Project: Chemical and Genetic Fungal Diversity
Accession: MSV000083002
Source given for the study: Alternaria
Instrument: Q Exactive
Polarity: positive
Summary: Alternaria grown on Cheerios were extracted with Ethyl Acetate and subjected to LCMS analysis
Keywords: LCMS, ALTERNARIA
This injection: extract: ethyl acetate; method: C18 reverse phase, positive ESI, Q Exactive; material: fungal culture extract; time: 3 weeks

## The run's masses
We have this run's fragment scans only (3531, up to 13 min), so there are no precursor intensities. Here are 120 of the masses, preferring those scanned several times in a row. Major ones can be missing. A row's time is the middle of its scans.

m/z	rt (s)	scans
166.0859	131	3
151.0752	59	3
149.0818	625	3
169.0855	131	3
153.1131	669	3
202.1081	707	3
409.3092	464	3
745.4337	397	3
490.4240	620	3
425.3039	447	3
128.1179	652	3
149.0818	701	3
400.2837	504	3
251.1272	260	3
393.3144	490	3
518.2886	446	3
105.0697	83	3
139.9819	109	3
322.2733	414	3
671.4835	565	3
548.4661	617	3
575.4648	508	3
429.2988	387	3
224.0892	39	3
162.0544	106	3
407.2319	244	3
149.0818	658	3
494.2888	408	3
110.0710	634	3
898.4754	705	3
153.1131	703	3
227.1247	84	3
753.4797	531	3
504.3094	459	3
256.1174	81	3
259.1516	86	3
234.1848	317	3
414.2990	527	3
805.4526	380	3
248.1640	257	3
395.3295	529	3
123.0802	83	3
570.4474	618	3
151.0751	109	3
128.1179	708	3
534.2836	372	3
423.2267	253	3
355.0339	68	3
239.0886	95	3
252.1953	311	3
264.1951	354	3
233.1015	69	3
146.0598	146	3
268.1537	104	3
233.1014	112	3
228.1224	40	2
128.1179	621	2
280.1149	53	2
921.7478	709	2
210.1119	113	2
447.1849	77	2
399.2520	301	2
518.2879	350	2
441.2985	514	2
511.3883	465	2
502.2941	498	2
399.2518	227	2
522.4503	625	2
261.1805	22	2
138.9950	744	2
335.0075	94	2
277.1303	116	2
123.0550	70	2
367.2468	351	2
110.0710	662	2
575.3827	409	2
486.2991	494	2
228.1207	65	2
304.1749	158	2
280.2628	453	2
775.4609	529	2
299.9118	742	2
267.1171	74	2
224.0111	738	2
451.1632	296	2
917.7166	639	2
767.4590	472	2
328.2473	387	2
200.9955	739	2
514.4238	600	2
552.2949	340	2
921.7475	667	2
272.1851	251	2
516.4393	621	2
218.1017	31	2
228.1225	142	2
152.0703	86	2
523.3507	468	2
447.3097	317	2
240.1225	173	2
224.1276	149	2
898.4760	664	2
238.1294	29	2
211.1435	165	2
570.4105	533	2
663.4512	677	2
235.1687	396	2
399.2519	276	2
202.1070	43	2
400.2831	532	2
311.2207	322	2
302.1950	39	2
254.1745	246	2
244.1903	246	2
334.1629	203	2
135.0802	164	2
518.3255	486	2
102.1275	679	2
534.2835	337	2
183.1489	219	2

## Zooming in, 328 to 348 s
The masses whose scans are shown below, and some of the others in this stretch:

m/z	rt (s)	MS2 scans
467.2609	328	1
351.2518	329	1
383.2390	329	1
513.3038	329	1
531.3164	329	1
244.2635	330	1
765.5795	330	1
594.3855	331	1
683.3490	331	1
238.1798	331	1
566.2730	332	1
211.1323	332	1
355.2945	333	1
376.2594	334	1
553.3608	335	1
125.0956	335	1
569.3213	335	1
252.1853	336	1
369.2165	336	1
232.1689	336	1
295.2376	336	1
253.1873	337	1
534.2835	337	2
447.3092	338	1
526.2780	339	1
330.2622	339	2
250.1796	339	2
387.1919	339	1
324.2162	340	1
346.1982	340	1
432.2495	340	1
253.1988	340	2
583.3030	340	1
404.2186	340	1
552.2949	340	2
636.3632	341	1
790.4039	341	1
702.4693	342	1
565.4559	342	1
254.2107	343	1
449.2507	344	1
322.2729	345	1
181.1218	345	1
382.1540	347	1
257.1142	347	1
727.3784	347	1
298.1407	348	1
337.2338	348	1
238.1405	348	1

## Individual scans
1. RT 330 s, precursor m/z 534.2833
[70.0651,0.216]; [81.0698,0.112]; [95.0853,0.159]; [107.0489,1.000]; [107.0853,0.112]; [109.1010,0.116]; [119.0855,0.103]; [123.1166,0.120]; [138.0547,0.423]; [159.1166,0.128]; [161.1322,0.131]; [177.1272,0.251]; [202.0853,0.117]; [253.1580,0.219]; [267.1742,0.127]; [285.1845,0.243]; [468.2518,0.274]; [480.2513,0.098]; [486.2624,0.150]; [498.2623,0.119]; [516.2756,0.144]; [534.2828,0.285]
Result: Composition C32H40NO6+; not identified further. (p = 0.99).
Peak formulas, by exact mass: 70.0651 C4H8N+ | 81.0698 C6H9+ | 95.0853 C7H11+ | 107.0489 C7H7O+ | 107.0853 C8H11+ | 109.1010 C8H13+ | 119.0855 C9H11+ | 123.1166 C9H15+ | 138.0547 C7H8NO2+ | 159.1166 C12H15+ | 161.1322 C12H17+ | 177.1272 C12H17O+ | 202.0853 C12H12NO2+ | 253.1580 C18H21O+ | 267.1742 C19H23O+ | 285.1845 C19H25O2+ | 468.2518 C31H34NO3+ | 480.2513 C32H34NO3+ (3 H2O lost) | 486.2624 C31H36NO4+ (CH4O2 lost) | 498.2623 C32H36NO4+ (2 H2O lost) | 534.2828 C32H40NO6+ (precursor)

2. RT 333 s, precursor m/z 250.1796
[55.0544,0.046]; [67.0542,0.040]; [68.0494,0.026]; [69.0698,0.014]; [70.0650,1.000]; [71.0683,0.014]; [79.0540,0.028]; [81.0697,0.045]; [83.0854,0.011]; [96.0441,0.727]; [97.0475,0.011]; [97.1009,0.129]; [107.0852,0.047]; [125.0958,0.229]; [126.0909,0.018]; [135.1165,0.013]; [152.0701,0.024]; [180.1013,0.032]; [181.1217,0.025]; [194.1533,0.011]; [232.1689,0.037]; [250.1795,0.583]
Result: Composition C15H24NO2+; not identified further. (p = 1.00). Likely class: Organooxygen compounds.
Peak formulas, by exact mass: 55.0544 C4H7+ | 67.0542 C5H7+ | 70.0650 C4H8N+ | 81.0697 C6H9+ | 96.0441 C5H6NO+ | 97.1009 C7H13+ | 107.0852 C8H11+ | 125.0958 C8H13O+ | 250.1795 C15H24NO2+ (precursor)

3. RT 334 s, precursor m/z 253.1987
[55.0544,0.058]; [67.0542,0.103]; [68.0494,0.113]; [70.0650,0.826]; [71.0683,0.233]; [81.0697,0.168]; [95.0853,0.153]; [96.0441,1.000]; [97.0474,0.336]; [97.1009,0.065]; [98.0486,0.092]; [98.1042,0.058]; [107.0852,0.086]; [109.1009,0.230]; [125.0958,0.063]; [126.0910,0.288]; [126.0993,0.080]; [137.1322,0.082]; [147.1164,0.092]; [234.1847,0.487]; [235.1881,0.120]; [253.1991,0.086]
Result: Composition C15H26NO2+; not identified further. What was isolated is the M+1 isotope of that ion. (p = 0.97)

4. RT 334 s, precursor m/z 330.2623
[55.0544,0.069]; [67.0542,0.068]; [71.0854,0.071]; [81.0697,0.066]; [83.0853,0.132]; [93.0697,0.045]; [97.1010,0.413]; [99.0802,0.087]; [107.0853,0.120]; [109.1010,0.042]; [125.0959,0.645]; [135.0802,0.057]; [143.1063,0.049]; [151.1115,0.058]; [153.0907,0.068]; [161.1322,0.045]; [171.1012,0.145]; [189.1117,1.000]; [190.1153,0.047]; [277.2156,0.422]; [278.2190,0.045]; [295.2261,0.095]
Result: C18H36NO4+; most likely C18H32O4 as [M+NH4]+. No structure assigned. (p = 0.98). Likely class: Fatty Acyls.
Peak formulas, by exact mass: 55.0544 C4H7+ | 67.0542 C5H7+ | 71.0854 C5H11+ | 81.0697 C6H9+ | 83.0853 C6H11+ | 93.0697 C7H9+ | 97.1010 C7H13+ | 99.0802 C6H11O+ | 107.0853 C8H11+ | 109.1010 C8H13+ | 125.0959 C8H13O+ | 135.0802 C9H11O+ | 143.1063 C8H15O2+ | 151.1115 C10H15O+ | 153.0907 C9H13O2+ | 161.1322 C12H17+ | 171.1012 C9H15O3+ | 189.1117 C9H17O4+ | 277.2156 C18H29O2+ (2 H2O + NH3 lost) | 295.2261 C18H31O3+ (H2O + NH3 lost)

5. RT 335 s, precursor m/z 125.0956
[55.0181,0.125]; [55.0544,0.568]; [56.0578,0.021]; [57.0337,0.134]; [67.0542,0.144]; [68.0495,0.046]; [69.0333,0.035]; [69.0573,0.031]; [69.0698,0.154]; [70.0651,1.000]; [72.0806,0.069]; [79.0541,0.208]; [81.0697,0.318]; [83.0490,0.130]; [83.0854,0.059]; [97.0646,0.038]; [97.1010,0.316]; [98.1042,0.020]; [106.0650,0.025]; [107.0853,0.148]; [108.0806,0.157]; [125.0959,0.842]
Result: Mass differences fit H2O to 107.0853, CO to 97.1010, C2H6O to 79.0541, C5H8 to 57.0337. Small ions: 107.0853 C8H11+, 97.1010 C7H13+, 83.0854 C6H11+, 83.0490 C5H7O+, 81.0697 C6H9+, 79.0541 C6H7+, 70.0651 C4H8N+, 69.0698 C5H9+, 67.0542 C5H7+, 57.0337 C3H5O+, 55.0544 C4H7+, 55.0181 C3H3O+. Possible markers: 70.0651 (proline immonium).

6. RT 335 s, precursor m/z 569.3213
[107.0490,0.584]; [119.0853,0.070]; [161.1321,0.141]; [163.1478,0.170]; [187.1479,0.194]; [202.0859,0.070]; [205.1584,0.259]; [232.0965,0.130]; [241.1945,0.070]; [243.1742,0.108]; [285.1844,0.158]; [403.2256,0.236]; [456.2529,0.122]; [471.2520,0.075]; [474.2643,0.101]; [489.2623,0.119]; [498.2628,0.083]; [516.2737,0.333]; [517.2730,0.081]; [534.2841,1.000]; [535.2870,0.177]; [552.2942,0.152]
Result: C32H45N2O7+; most likely C32H41NO7 as [M+NH4]+. No structure assigned. (p = 0.99).
Peak formulas, by exact mass: 107.0490 C7H7O+ | 119.0853 C9H11+ | 161.1321 C12H17+ | 163.1478 C12H19+ | 187.1479 C14H19+ | 202.0859 C12H12NO2+ | 205.1584 C14H21O+ | 232.0965 C13H14NO3+ | 241.1945 C18H25+ | 243.1742 C17H23O+ | 285.1844 C19H25O2+ | 403.2256 C27H31O3+ | 456.2529 C30H34NO3+ | 471.2520 C31H35O4+ | 474.2643 C30H36NO4+ | 489.2623 C31H37O5+ | 498.2628 C32H36NO4+ | 516.2737 C32H38NO5+ (2 H2O + NH3 lost) | 534.2841 C32H40NO6+ (H2O + NH3 lost) | 552.2942 C32H42NO7+ (NH3 lost)

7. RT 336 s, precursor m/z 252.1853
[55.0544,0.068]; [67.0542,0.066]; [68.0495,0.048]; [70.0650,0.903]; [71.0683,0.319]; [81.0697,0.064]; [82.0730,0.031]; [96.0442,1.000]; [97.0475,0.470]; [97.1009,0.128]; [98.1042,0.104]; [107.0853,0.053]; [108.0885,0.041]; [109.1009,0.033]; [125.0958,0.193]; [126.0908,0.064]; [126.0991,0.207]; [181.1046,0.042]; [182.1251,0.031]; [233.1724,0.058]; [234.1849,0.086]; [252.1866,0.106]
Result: Not annotated.

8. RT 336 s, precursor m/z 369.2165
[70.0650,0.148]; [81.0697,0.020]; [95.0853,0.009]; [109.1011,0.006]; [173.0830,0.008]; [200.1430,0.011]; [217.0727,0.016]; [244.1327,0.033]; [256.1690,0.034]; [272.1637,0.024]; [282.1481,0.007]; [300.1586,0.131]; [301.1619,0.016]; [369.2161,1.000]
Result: Tentative composition C22H29N2O3+. (p = 0.65).
Peak formulas, by exact mass: 70.0650 C4H8N+ | 81.0697 C6H9+ | 95.0853 C7H11+ | 200.1430 C14H18N+ | 217.0727 C12H11NO3+• | 244.1327 C15H18NO2+ | 256.1690 C17H22NO+ | 272.1637 C17H22NO2+ (C5H7NO lost) | 282.1481 C18H20NO2+ (C4H9NO lost) | 300.1586 C18H22NO3+ (C4H7N lost) | 369.2161 C22H29N2O3+ (precursor)

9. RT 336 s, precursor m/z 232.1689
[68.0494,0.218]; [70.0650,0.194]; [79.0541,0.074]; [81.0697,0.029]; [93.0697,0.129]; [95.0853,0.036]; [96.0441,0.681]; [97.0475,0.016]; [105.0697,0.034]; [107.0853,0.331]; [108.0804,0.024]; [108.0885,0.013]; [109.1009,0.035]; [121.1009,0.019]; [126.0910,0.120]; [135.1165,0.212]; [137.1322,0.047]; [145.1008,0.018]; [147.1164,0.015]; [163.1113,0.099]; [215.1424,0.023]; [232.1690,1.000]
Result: Composition C15H22NO+; not identified further. (p = 0.99).
Peak formulas, by exact mass: 68.0494 C4H6N+ | 70.0650 C4H8N+ | 79.0541 C6H7+ | 81.0697 C6H9+ | 93.0697 C7H9+ | 95.0853 C7H11+ | 96.0441 C5H6NO+ | 105.0697 C8H9+ | 107.0853 C8H11+ | 109.1009 C8H13+ | 126.0910 C7H12NO+ | 135.1165 C10H15+ (C5H7NO lost) | 137.1322 C10H17+ (C5H5NO lost) | 163.1113 C11H15O+ (C4H7N lost) | 232.1690 C15H22NO+ (precursor)

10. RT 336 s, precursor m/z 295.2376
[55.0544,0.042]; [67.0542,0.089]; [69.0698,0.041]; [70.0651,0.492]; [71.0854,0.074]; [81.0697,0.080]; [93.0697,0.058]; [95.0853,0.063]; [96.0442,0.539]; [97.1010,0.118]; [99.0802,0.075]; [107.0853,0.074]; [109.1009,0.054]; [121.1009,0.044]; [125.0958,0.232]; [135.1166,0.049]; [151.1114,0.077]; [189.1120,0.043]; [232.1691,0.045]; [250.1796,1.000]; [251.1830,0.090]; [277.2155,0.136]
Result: Mass differences fit C2H7N to 250.1796. Small ions: 151.1114 C10H15O+, 125.0958 C8H13O+, 109.1009 C8H13+, 107.0853 C8H11+, 99.0802 C6H11O+, 97.1010 C7H13+, 96.0442 C5H6NO+, 95.0853 C7H11+, 93.0697 C7H9+, 81.0697 C6H9+, 71.0854 C5H11+, 70.0651 C4H8N+, 67.0542 C5H7+. Possible markers: 70.0651 (proline immonium). Candidate ion formulas, none certain: C17H31N2O2+ 0.30.

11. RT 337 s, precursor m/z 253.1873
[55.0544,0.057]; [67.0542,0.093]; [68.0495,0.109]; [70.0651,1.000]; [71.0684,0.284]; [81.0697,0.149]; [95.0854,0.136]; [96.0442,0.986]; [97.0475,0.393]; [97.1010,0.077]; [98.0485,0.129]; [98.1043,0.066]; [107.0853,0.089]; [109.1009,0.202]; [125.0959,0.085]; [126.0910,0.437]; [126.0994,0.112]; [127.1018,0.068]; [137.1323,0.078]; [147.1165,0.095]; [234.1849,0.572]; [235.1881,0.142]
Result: Small ions: 97.1010 C7H13+, 70.0651 C4H8N+, 55.0544 C4H7+. Possible markers: 70.0651 (proline immonium).

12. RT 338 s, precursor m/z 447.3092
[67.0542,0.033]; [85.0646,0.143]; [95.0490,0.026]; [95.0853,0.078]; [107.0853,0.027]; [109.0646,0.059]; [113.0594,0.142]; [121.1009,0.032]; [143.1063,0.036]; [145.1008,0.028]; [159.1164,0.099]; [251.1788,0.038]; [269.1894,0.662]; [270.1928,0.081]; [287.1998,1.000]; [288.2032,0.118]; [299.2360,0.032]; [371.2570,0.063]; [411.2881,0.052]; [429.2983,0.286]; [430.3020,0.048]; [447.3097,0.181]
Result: Composition C27H43O5+; not identified further. (p = 1.00). Likely class: Steroids and steroid derivatives.
Peak formulas, by exact mass: 85.0646 C5H9O+ | 95.0853 C7H11+ | 109.0646 C7H9O+ | 113.0594 C6H9O2+ | 159.1164 C12H15+ | 269.1894 C19H25O+ | 287.1998 C19H27O2+ | 371.2570 C24H35O3+ (C3H8O2 lost) | 411.2881 C27H39O3+ (2 H2O lost) | 429.2983 C27H41O4+ (H2O lost) | 447.3097 C27H43O5+ (precursor)

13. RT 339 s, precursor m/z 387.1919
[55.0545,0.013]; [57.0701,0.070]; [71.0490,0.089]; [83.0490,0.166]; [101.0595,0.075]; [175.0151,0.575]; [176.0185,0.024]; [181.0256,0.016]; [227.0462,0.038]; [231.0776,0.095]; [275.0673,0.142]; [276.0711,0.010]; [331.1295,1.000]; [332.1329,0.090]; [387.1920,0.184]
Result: Tentative composition C21H27N2O5+.

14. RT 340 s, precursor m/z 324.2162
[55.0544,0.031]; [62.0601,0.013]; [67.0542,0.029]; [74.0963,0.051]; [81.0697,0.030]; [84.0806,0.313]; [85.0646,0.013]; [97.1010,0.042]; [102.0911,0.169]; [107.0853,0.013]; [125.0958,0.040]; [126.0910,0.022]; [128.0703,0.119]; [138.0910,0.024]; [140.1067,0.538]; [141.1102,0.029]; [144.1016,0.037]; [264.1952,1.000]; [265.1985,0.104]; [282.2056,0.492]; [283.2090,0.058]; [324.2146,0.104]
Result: C18H30NO4+; most likely C18H29NO4 as [M+H]+. No structure assigned. (p = 0.96). Likely class: Pyrrolidines.
Peak formulas, by exact mass: 74.0963 C4H12N+ | 84.0806 C5H10N+ | 97.1010 C7H13+ | 102.0911 C5H12NO+ | 128.0703 C6H10NO2+ | 140.1067 C8H14NO+ | 264.1952 C16H26NO2+ (C2H4O2 lost) | 282.2056 C16H28NO3+ (C2H2O lost) | 324.2146 C18H30NO4+ (precursor)
Candidates for C18H29NO4 [M+H]+, with the chance of each: CC=CCCCCC(=O)C(C)C(=O)N1CCCC1COC(C)=O (in silico): 0.17 | not listed: 0.83

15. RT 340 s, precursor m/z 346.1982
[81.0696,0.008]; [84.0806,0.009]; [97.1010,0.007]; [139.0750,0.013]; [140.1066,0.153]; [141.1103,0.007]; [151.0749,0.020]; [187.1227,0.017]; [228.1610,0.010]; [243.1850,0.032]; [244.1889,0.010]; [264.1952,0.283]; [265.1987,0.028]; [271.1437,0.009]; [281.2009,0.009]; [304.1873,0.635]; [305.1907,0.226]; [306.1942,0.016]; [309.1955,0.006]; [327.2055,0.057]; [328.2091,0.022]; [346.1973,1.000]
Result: Appears at about the same time as scan 14, and together they fit one molecule, C18H29NO4, as [M+H]+ there and [M+Na]+ here. The ion is then C18H29NNaO4+.
Peak formulas, by exact mass: 140.1066 C8H14NO+ | 264.1952 C16H26NO2+ (C2H3NaO2 lost) | 304.1873 C16H27NNaO3+ (C2H2O lost) | 346.1973 C18H29NNaO4+ (precursor)

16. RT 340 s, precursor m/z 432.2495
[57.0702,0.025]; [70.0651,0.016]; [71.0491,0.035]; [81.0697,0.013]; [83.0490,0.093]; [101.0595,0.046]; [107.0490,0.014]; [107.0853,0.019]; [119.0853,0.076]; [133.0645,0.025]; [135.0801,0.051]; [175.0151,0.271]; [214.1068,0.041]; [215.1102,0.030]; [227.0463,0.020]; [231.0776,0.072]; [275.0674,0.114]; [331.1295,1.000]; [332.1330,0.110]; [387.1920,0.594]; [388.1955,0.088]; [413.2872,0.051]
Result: Mass differences fit C2H7N to 387.1920. Small ions: 135.0801 C9H11O+, 119.0853 C9H11+, 83.0490 C5H7O+. Candidate ion formulas, none certain: C21H39NO6P+ 0.30.

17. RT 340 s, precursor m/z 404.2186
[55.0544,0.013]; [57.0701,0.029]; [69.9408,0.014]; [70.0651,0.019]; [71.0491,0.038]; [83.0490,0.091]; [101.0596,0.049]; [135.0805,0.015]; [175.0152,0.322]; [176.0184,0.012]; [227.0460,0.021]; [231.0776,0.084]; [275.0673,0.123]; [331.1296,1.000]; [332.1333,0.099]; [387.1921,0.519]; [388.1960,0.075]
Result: Reads as metal adduct ion. (p = 0.57)

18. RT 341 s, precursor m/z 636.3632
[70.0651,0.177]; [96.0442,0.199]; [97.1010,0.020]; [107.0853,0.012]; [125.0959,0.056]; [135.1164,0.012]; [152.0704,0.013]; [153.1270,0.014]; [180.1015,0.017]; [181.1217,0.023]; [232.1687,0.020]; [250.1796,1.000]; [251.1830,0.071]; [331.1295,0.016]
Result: Small ions: 125.0959 C8H13O+, 96.0442 C5H6NO+, 70.0651 C4H8N+. Possible markers: 70.0651 (proline immonium). Candidate ion formulas, none certain: C36H50N3O7+ 0.22.

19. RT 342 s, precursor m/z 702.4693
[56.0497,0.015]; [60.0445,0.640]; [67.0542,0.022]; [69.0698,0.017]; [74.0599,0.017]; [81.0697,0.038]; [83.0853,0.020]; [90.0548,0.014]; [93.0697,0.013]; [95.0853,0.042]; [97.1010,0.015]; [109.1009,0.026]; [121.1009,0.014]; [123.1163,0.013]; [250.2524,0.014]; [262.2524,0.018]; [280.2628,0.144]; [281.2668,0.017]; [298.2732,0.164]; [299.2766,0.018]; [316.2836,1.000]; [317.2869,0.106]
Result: Candidate ion formulas, none certain: C36H68N3O8S+ 0.52. Assuming C36H68N3O8S+: assigned product ions: 316.2836 C18H38NO3+, 298.2732 C18H36NO2+, 280.2628 C18H34NO+, 95.0853 C7H11+, 60.0445 C2H6NO+.

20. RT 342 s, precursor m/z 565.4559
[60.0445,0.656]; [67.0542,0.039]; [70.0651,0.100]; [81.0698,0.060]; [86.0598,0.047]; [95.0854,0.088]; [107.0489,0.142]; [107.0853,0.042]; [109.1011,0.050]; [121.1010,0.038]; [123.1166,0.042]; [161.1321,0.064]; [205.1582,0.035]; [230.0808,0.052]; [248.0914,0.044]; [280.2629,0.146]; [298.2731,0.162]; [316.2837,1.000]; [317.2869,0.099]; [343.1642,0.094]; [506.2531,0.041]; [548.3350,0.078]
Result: Candidate ion formulas, none certain: C33H61N2O5+ 0.74. Assuming C33H61N2O5+: fragment formulas: 316.2837 C18H38NO3+, 298.2731 C18H36NO2+, 280.2629 C18H34NO+, 248.0914 C13H14NO4+, 230.0808 C13H12NO3+, 161.1321 C12H17+, 123.1166 C9H15+, 109.1011 C8H13+, 107.0853 C8H11+, 107.0489 C7H7O+, 95.0854 C7H11+, 86.0598 C4H8NO+, 81.0698 C6H9+, 70.0651 C4H8N+, 60.0445 C2H6NO+.

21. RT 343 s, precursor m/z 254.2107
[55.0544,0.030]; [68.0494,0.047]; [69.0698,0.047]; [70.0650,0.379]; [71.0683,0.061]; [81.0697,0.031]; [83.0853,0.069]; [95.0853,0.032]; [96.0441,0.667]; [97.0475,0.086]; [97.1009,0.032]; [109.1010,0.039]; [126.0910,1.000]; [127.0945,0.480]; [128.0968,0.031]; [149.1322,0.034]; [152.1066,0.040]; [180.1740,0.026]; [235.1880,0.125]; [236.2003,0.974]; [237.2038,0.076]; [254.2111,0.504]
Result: Composition C15H28NO2+; not identified further. (p = 1.00).
Peak formulas, by exact mass: 68.0494 C4H6N+ | 69.0698 C5H9+ | 70.0650 C4H8N+ | 83.0853 C6H11+ | 96.0441 C5H6NO+ | 126.0910 C7H12NO+ | 236.2003 C15H26NO+ (H2O lost) | 254.2111 C15H28NO2+ (precursor)

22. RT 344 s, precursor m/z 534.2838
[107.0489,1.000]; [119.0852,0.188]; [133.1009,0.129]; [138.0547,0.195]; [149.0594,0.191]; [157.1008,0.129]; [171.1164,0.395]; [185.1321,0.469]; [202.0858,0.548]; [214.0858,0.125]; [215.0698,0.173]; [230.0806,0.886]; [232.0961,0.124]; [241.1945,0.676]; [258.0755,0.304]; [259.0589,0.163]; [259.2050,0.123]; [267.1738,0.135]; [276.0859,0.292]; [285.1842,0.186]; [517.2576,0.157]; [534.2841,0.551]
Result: Elutes with scan 6, and the two masses fit one molecule, C32H41NO7, as [M+NH4]+ there and [M+H-H2O]+ here. So this ion is probably C32H40NO6+.
Peak formulas, by exact mass: 107.0489 C7H7O+ | 119.0852 C9H11+ | 133.1009 C10H13+ | 138.0547 C7H8NO2+ | 149.0594 C9H9O2+ | 157.1008 C12H13+ | 171.1164 C13H15+ | 185.1321 C14H17+ | 202.0858 C12H12NO2+ | 214.0858 C13H12NO2+ | 215.0698 C13H11O3+ | 230.0806 C13H12NO3+ | 232.0961 C13H14NO3+ | 241.1945 C18H25+ | 258.0755 C14H12NO4+ | 259.0589 C14H11O5+ | 259.2050 C18H27O+ | 267.1738 C19H23O+ | 276.0859 C14H14NO5+ | 285.1842 C19H25O2+ | 517.2576 C32H37O6+ (NH3 lost) | 534.2841 C32H40NO6+ (precursor)

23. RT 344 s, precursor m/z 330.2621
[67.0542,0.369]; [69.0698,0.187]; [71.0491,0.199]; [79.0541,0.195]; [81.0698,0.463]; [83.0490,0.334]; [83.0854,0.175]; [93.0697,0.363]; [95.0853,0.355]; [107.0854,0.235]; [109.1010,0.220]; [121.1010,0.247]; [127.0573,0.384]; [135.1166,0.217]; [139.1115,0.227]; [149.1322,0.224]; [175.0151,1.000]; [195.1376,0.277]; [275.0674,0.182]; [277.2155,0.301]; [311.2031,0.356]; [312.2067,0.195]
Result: C18H36NO4+; most likely C18H32O4 as [M+NH4]+. No structure assigned. This scan alone may not settle the call. (p = 0.79).
Peak formulas, by exact mass: 67.0542 C5H7+ | 69.0698 C5H9+ | 71.0491 C4H7O+ | 79.0541 C6H7+ | 81.0698 C6H9+ | 83.0490 C5H7O+ | 83.0854 C6H11+ | 93.0697 C7H9+ | 95.0853 C7H11+ | 107.0854 C8H11+ | 109.1010 C8H13+ | 121.1010 C9H13+ | 135.1166 C10H15+ | 139.1115 C9H15O+ | 149.1322 C11H17+ | 277.2155 C18H29O2+ (2 H2O + NH3 lost)

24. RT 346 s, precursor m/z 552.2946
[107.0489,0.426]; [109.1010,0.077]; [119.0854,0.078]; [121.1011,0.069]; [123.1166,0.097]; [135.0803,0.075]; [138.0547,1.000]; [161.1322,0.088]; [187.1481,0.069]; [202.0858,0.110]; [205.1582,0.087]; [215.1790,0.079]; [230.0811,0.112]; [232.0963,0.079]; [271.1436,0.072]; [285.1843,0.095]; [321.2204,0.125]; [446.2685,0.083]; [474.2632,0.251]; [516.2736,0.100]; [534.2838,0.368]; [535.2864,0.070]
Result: Composition C32H42NO7+; not identified further. (p = 0.92).
Peak formulas, by exact mass: 107.0489 C7H7O+ | 109.1010 C8H13+ | 119.0854 C9H11+ | 121.1011 C9H13+ | 123.1166 C9H15+ | 135.0803 C9H11O+ | 138.0547 C7H8NO2+ | 161.1322 C12H17+ | 187.1481 C14H19+ | 202.0858 C12H12NO2+ | 205.1582 C14H21O+ | 215.1790 C16H23+ | 230.0811 C13H12NO3+ | 232.0963 C13H14NO3+ | 285.1843 C19H25O2+ | 321.2204 C23H29O+ | 446.2685 C29H36NO3+ | 474.2632 C30H36NO4+ (C2H6O3 lost) | 516.2736 C32H38NO5+ (2 H2O lost) | 534.2838 C32H40NO6+ (H2O lost)

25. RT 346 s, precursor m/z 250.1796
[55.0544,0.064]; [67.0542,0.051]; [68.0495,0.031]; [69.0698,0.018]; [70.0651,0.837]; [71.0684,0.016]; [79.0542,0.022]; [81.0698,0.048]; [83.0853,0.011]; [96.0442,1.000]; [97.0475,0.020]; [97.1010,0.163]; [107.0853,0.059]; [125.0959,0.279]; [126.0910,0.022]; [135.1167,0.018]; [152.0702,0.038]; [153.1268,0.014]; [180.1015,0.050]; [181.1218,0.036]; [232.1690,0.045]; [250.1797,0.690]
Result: Composition C15H24NO2+; not identified further. (p = 1.00). Likely class: Organooxygen compounds.
Peak formulas, by exact mass: 55.0544 C4H7+ | 67.0542 C5H7+ | 70.0651 C4H8N+ | 81.0698 C6H9+ | 96.0442 C5H6NO+ | 97.1010 C7H13+ | 107.0853 C8H11+ | 125.0959 C8H13O+ | 180.1015 C10H14NO2+ (C5H10 lost) | 232.1690 C15H22NO+ (H2O lost) | 250.1797 C15H24NO2+ (precursor)

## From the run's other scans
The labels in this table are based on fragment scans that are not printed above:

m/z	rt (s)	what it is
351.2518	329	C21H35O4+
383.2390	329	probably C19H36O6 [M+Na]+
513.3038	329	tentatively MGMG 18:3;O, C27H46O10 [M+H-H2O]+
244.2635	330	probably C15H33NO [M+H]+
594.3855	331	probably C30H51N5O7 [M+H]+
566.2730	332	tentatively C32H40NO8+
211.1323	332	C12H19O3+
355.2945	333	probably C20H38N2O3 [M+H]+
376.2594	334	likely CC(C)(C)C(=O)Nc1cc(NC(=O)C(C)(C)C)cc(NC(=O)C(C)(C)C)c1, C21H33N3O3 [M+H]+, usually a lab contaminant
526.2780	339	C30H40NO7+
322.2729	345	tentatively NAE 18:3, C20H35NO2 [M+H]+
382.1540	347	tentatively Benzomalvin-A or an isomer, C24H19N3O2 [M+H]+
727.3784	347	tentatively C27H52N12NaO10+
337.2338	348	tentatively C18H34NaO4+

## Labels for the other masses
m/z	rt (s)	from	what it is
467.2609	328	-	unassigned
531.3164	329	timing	probably [M+H]+ of the molecule that gives 513.3038 (tentatively MGMG 18:3;O)
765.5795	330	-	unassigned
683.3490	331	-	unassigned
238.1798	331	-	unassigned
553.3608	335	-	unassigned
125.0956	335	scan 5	unassigned
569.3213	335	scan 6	probably C32H41NO7 [M+NH4]+
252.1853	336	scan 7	unassigned
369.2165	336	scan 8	tentatively C22H29N2O3+
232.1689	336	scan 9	C15H22NO+
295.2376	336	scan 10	unassigned
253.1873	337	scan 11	unassigned
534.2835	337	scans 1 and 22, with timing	probably [M+H-H2O]+ of the molecule that gives 569.3213 (C32H41NO7)
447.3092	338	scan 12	C27H43O5+
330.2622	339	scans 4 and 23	probably C18H32O4 [M+NH4]+
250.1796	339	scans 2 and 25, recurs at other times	C15H24NO2+ (perhaps background, or a peak's tail)
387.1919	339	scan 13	tentatively C21H27N2O5+
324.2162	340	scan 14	probably C18H29NO4 [M+H]+
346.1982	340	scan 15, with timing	probably [M+Na]+ of the molecule that gives 324.2162 (C18H29NO4)
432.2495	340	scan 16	unassigned
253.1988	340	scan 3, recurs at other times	perhaps an isotope peak of C15H26NO2+ (perhaps background, or a peak's tail)
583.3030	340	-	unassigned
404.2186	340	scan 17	probably a metal adduct ion
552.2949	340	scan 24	C32H42NO7+
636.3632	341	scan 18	unassigned
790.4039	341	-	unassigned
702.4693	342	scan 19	unassigned
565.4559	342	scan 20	unassigned
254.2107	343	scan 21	C15H28NO2+
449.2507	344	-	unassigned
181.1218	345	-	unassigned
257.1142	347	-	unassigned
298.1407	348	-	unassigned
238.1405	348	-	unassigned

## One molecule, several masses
- At 329 s, 2 masses probably come from one molecule, tentatively MGMG 18:3;O (C27H46O10): 513.3038 [M+H-H2O]+ and 531.3164 [M+H]+.
- At 335 s, 2 masses probably come from one molecule, C32H41NO7: 569.3213 [M+NH4]+ and 534.2835 [M+H-H2O]+.
- At 340 s, 2 masses probably come from one molecule, C18H29NO4: 324.2162 [M+H]+ and 346.1982 [M+Na]+.